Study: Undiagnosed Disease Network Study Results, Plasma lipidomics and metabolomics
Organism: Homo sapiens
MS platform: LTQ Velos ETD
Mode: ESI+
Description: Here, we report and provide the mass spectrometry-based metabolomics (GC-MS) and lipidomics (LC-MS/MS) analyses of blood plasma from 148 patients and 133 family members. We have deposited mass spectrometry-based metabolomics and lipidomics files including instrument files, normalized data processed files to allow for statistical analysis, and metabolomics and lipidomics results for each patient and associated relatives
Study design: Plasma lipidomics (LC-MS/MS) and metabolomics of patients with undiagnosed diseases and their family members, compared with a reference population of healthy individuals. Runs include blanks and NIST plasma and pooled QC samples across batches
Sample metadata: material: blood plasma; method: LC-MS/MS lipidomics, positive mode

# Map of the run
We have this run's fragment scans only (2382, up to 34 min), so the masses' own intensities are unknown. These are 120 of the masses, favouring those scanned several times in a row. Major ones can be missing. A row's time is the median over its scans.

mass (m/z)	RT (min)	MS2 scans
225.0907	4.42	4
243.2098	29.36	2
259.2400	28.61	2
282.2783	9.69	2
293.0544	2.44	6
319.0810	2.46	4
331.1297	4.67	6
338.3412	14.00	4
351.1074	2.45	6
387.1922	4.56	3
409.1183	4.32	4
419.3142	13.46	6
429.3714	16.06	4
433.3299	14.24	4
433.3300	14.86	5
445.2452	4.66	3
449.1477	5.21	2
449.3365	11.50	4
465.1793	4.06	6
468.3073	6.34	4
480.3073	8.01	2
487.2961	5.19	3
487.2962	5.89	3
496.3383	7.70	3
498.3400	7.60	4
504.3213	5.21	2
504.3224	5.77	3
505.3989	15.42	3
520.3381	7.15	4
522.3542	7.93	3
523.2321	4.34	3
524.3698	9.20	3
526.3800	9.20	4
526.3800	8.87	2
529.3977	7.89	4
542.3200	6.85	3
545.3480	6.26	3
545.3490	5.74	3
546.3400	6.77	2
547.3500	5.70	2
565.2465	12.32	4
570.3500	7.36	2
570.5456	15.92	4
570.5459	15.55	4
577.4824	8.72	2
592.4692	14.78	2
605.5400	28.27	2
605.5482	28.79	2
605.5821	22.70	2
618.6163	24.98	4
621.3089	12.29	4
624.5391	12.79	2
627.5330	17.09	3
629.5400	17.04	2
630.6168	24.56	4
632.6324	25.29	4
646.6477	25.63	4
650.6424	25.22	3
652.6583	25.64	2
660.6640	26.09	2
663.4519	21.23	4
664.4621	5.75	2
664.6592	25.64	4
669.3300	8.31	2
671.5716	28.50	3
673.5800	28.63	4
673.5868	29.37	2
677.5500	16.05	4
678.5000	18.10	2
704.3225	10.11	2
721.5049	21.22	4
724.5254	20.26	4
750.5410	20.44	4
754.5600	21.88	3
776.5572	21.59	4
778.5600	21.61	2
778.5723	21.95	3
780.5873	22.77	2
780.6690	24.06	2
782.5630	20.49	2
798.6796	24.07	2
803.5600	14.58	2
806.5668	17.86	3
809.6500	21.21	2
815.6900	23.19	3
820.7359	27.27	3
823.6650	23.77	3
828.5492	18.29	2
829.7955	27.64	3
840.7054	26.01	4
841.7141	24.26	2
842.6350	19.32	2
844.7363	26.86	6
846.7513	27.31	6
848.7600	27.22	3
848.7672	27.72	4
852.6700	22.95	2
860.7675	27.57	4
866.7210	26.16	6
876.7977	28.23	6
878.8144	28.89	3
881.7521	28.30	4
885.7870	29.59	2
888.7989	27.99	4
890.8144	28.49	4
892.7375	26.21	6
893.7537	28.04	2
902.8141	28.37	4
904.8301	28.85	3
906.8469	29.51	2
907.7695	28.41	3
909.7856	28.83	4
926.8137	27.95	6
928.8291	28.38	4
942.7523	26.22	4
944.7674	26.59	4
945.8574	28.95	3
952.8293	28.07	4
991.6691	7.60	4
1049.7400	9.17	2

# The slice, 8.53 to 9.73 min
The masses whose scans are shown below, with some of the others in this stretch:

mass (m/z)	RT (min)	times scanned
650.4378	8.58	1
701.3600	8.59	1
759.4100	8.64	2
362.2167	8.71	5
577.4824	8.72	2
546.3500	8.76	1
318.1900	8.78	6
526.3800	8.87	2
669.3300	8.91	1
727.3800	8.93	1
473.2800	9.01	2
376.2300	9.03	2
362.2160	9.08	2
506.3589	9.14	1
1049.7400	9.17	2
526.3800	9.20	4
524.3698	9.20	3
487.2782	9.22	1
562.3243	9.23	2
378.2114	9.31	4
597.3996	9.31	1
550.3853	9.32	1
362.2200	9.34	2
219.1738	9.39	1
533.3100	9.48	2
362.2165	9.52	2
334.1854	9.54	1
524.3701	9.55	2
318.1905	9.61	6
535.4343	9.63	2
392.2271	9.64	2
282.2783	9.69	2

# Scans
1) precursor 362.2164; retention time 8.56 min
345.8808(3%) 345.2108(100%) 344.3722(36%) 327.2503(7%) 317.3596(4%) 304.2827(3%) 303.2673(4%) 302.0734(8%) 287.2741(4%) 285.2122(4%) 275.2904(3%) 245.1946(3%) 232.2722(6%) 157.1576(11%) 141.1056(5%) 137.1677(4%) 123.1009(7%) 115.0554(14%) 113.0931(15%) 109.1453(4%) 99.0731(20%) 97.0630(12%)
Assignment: Composition C17H32NO7+; not identified further. A better scan would help confirm this.

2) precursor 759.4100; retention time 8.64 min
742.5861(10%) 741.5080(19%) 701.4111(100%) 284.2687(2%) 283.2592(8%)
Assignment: Formula: undetermined. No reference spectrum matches.

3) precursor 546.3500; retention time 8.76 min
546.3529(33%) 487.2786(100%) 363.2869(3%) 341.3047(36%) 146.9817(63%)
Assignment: Probably LPC 18:0, C26H54NO7P, as [M+Na]+. Confidence 0.74.
Peak assignments:
  546.3529 C26H54NNaO7P+ precursor
  487.2786 C23H45NaO7P+
  341.3047 C21H41O3+
  146.9817 C2H5NaO4P+

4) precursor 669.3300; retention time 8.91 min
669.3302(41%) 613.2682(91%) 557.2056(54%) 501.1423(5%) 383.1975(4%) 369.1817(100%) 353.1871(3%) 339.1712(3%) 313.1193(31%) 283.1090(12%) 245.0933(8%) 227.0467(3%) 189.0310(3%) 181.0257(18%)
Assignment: Neutral losses: C4H8 to 613.2682. Formula candidates: C34H55O9P2+, score 0.21. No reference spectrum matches.

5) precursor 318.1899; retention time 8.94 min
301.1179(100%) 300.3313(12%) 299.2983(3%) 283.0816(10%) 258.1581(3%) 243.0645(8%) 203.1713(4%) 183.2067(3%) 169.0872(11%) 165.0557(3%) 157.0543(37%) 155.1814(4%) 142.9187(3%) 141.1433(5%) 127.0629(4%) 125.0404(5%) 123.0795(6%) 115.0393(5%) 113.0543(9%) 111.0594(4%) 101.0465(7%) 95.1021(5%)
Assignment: Composition C15H28NO6+; not identified further. A better scan would help confirm this. Much of the strong signal is not assigned to this ion.

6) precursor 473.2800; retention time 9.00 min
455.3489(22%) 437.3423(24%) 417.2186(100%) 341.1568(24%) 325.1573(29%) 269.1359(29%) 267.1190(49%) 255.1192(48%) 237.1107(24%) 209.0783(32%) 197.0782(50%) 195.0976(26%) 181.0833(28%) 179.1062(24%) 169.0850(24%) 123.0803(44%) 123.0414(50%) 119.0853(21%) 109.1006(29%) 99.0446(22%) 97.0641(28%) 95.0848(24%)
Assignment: Neutral losses: C4H8 to 417.2186. Fragments with one fitting formula: 123.0803 C8H11O+, 119.0853 C9H11+, 109.1006 C8H13+, 95.0848 C7H11+. Formula: undetermined. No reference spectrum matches.

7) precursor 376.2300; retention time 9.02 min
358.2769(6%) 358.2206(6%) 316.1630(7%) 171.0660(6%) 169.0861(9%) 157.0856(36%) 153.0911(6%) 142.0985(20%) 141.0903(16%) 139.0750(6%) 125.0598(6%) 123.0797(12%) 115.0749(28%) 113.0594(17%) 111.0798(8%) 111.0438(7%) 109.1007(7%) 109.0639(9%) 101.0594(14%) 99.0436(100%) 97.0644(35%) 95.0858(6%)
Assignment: Formula candidates: C16H35NNaO7+, score 0.78. The first would be C16H35NO7 as [M+Na]+. Under C16H35NNaO7+: assigned ions: 358.2206 C16H33NNaO6+, 169.0861 C9H13O3+, 157.0856 C8H13O3+, 153.0911 C9H13O2+, 141.0903 C8H13O2+, 139.0750 C8H11O2+, 125.0598 C7H9O2+, 123.0797 C8H11O+, 115.0749 C6H11O2+, 113.0594 C6H9O2+, 111.0798 C7H11O+, 111.0438 C6H7O2+, 109.1007 C8H13+, 109.0639 C7H9O+, 101.0594 C5H9O2+, 99.0436 C5H7O2+, 97.0644 C6H9O+, 95.0858 C7H11+. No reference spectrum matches.

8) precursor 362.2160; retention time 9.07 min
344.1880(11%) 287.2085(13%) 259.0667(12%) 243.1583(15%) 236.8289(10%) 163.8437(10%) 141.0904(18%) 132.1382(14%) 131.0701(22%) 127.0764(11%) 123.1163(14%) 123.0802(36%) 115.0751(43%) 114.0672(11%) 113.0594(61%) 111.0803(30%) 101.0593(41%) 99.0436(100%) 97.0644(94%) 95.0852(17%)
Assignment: C17H32NO7+; most likely C17H28O7 as [M+NH4]+. No structure assigned. Confidence 0.78.
Peak assignments:
  243.1583 C13H23O4+
  141.0904 C8H13O2+
  131.0701 C6H11O3+
  123.1163 C9H15+
  123.0802 C8H11O+
  115.0751 C6H11O2+
  113.0594 C6H9O2+
  111.0803 C7H11O+
  101.0593 C5H9O2+
  99.0436 C5H7O2+
  97.0644 C6H9O+
  95.0852 C7H11+

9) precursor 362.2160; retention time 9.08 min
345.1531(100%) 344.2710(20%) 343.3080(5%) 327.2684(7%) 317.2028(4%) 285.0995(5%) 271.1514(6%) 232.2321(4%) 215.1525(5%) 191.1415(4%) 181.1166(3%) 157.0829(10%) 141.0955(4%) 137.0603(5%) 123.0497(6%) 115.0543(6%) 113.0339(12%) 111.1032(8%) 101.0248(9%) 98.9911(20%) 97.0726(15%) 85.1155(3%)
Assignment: Composition C17H32NO7+; not identified further. A better scan would help confirm this.

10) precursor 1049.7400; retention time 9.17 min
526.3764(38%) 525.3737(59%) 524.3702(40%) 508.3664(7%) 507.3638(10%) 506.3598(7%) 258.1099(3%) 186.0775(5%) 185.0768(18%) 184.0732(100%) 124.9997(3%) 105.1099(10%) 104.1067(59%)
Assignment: Tentative composition C52H109N2O14P2+. What was isolated is the M+2 isotope of that ion. Confidence 0.68.

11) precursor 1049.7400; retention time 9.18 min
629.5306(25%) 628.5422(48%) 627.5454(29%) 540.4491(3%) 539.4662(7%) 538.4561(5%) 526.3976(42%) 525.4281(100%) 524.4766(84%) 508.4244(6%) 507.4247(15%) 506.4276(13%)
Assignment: Tentative composition C52H109N2O14P2+. What was isolated is the M+2 isotope of that ion.

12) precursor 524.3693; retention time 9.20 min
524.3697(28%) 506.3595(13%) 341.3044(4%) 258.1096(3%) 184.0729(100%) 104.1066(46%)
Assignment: Lipid: LPC 18:0 (C26H54NO7P, [M+H]+).
Peak assignments:
  524.3697 C26H55NO7P+ precursor
  506.3595 C26H53NO6P+
  184.0729 C5H15NO4P+
  104.1066 C5H14NO+

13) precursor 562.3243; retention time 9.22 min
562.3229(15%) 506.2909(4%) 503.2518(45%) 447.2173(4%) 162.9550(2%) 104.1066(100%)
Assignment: Appears at about the same time as scan 12, and together they fit one molecule, C26H54NO7P, as [M+H]+ there and [M+K]+ here. Tentatively the lipid LPC 18:0 (C26H54NO7P, [M+K]+). Confidence 0.69.
Peak assignments:
  562.3229 C26H54KNO7P+ precursor
  503.2518 C23H45KO7P+
  104.1066 C5H14NO+

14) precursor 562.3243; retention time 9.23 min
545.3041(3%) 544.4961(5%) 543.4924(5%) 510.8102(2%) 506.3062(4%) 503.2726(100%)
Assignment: Elutes with scan 12, and together they fit one molecule, C26H54NO7P, as [M+H]+ there and [M+K]+ here. That would make the ion C26H54KNO7P+.

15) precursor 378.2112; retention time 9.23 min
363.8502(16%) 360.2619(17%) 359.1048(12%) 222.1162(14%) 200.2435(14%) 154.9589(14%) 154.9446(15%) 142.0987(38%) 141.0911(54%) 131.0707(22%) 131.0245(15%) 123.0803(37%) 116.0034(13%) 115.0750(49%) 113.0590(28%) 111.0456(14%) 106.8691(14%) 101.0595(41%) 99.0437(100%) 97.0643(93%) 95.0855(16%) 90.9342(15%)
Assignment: Tentative composition C17H32NO8+. This spectrum alone may not be enough to confirm it. Confidence 0.70.
Peak assignments:
  141.0911 C8H13O2+
  131.0707 C6H11O3+
  123.0803 C8H11O+
  115.0750 C6H11O2+
  113.0590 C6H9O2+
  101.0595 C5H9O2+
  99.0437 C5H7O2+
  97.0643 C6H9O+
  95.0855 C7H11+

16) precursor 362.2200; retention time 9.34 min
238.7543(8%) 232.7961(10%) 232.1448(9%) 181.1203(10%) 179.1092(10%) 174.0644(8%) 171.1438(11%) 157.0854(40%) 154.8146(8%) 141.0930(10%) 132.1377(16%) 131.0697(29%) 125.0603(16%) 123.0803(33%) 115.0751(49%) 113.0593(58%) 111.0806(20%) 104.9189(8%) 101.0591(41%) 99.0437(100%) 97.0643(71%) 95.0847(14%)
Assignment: Fragments with one fitting formula: 157.0854 C8H13O3+, 132.1377 C7H18NO+, 131.0697 C6H11O3+, 123.0803 C8H11O+, 115.0751 C6H11O2+, 113.0593 C6H9O2+, 111.0806 C7H11O+, 99.0437 C5H7O2+, 97.0643 C6H9O+. Formula: undetermined. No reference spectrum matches.

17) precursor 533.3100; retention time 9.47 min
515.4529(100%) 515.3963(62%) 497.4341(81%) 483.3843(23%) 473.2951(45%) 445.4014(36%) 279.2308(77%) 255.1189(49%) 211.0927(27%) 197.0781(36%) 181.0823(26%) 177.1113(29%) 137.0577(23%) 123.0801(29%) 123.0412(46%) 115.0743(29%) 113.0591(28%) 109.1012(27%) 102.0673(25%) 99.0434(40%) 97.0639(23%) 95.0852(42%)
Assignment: Tentative composition C30H45O8+. A better scan would help confirm this.

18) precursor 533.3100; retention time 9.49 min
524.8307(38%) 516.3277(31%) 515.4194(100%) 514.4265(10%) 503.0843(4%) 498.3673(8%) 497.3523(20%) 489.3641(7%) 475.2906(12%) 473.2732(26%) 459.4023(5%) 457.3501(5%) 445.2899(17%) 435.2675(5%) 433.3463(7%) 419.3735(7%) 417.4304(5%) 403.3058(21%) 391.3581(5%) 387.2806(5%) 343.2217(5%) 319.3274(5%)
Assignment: Tentative composition C30H45O8+. A better scan would help confirm this.

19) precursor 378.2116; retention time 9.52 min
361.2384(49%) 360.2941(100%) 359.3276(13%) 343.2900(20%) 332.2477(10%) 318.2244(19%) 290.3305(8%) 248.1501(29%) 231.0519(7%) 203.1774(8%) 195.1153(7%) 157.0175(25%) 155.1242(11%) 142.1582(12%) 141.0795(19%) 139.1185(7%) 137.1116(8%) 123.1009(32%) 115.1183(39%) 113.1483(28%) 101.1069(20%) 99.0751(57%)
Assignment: Fragments with one fitting formula: 142.1582 C9H20N+, 101.1069 C5H13N2+. Formula: undetermined. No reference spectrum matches.

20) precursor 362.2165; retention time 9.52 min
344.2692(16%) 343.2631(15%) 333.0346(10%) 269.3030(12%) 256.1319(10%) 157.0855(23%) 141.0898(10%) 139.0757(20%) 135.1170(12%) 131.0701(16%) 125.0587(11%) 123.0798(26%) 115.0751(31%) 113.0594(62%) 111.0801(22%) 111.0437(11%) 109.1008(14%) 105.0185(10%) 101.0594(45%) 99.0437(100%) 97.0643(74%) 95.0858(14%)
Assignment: C17H32NO7+; most likely C17H28O7 as [M+NH4]+. No structure assigned. Confidence 0.77.
Peak assignments:
  157.0855 C8H13O3+
  141.0898 C8H13O2+
  139.0757 C8H11O2+
  135.1170 C10H15+
  131.0701 C6H11O3+
  125.0587 C7H9O2+
  123.0798 C8H11O+
  115.0751 C6H11O2+
  113.0594 C6H9O2+
  111.0801 C7H11O+
  111.0437 C6H7O2+
  109.1008 C8H13+
  105.0185 C3H5O4+
  101.0594 C5H9O2+
  99.0437 C5H7O2+
  97.0643 C6H9O+
  95.0858 C7H11+

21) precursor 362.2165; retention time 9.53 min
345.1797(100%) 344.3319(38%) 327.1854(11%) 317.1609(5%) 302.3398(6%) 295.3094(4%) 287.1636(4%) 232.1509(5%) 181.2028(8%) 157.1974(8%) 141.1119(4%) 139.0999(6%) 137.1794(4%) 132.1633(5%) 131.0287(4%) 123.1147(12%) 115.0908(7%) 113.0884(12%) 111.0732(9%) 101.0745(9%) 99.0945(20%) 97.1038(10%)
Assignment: Composition C17H32NO7+; not identified further. A better scan would help confirm this.

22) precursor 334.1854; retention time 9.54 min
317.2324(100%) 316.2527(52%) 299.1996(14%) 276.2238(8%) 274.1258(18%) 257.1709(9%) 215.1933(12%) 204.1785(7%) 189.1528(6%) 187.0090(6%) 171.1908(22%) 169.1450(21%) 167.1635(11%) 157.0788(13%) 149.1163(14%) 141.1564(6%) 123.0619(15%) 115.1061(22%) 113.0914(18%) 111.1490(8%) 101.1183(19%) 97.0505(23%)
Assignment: Fragments with one fitting formula: 149.1163 C7H17O3+, 97.0505 C3H5N4+. Formula: undetermined. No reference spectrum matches.

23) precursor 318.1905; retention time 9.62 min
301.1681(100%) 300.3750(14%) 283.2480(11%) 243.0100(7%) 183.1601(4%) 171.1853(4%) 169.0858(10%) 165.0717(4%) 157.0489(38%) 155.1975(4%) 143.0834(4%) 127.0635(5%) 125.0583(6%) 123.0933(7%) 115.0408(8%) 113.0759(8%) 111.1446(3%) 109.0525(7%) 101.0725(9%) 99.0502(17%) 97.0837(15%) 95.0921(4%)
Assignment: Tentative composition C15H28NO6+. A better scan would help confirm this.

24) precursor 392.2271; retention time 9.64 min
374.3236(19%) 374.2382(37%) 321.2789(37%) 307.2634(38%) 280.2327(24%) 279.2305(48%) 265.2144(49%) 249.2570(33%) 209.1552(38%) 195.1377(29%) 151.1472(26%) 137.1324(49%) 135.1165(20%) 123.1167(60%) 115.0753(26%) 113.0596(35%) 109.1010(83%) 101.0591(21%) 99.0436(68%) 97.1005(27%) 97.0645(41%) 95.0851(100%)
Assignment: Formula candidates: C18H34NO8+, score 0.51. The first would be C18H30O8 as [M+NH4]+. Under C18H34NO8+: assigned ions: 195.1377 C12H19O2+, 151.1472 C11H19+, 137.1324 C10H17+, 135.1165 C10H15+, 123.1167 C9H15+, 115.0753 C6H11O2+, 113.0596 C6H9O2+, 109.1010 C8H13+, 101.0591 C5H9O2+, 99.0436 C5H7O2+, 97.1005 C7H13+, 97.0645 C6H9O+, 95.0851 C7H11+. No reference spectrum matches.

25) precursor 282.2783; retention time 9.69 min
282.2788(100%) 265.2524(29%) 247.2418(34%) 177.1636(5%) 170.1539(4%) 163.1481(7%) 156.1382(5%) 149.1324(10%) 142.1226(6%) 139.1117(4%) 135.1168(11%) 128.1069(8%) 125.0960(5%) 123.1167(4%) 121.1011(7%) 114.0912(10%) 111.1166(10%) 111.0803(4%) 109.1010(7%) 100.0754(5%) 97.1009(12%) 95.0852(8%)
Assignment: Tentatively the lipid FA 18:1 amide (C18H35NO, [M+H]+). Confidence 0.53.
Peak assignments:
  282.2788 C18H36NO+ precursor
  265.2524 C18H33O+
  247.2418 C18H31+
  170.1539 C10H20NO+
  156.1382 C9H18NO+
  149.1324 C11H17+
  142.1226 C8H16NO+
  139.1117 C9H15O+
  135.1168 C10H15+
  128.1069 C7H14NO+
  125.0960 C8H13O+
  123.1167 C9H15+
  121.1011 C9H13+
  114.0912 C6H12NO+
  111.1166 C8H15+
  111.0803 C7H11O+
  109.1010 C8H13+
  100.0754 C5H10NO+
  97.1009 C7H13+
  95.0852 C7H11+

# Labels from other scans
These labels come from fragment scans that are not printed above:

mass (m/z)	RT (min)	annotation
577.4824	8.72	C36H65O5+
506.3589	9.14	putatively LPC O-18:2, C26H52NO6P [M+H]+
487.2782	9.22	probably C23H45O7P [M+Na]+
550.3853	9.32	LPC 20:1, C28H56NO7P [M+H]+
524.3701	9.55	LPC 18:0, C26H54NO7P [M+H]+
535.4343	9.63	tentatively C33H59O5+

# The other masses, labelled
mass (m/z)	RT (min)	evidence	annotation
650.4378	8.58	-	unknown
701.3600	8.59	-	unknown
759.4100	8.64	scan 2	unknown
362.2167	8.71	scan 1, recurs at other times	probably C17H32NO7+ (perhaps background, or a peak's tail)
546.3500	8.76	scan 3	likely LPC 18:0, C26H54NO7P [M+Na]+
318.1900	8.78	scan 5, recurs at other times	probably C15H28NO6+ (the spectrum may be mixed) (perhaps background, or a peak's tail)
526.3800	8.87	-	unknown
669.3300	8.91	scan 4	unknown
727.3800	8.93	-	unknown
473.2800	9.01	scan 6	unknown
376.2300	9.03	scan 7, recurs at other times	unknown (perhaps background, or a peak's tail)
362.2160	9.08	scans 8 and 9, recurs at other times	probably C17H28O7 [M+NH4]+ (perhaps background, or a peak's tail)
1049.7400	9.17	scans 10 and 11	perhaps an isotope peak of C52H109N2O14P2+
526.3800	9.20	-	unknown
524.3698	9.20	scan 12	LPC 18:0, C26H54NO7P [M+H]+
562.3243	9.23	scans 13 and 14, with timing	probably [M+K]+ of the molecule that gives 524.3698 (LPC 18:0)
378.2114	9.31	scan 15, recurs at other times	tentatively C17H32NO8+ (perhaps background, or a peak's tail)
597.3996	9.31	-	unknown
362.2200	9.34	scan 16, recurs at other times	unknown (perhaps background, or a peak's tail)
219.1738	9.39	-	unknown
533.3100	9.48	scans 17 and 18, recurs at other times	tentatively C30H45O8+ (perhaps background, or a peak's tail)
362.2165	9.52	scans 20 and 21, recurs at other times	probably C17H28O7 [M+NH4]+ (perhaps background, or a peak's tail)
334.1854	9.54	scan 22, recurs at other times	unknown (perhaps background, or a peak's tail)
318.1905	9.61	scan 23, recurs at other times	tentatively C15H28NO6+ (perhaps background, or a peak's tail)
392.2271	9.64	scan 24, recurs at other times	unknown (perhaps background, or a peak's tail)
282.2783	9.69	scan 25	tentatively FA 18:1 amide, C18H35NO [M+H]+, usually a lab contaminant

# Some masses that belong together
- At 9.20 min, 2 masses probably come from one molecule, LPC 18:0 (C26H54NO7P): 524.3698 [M+H]+ and 562.3243 [M+K]+.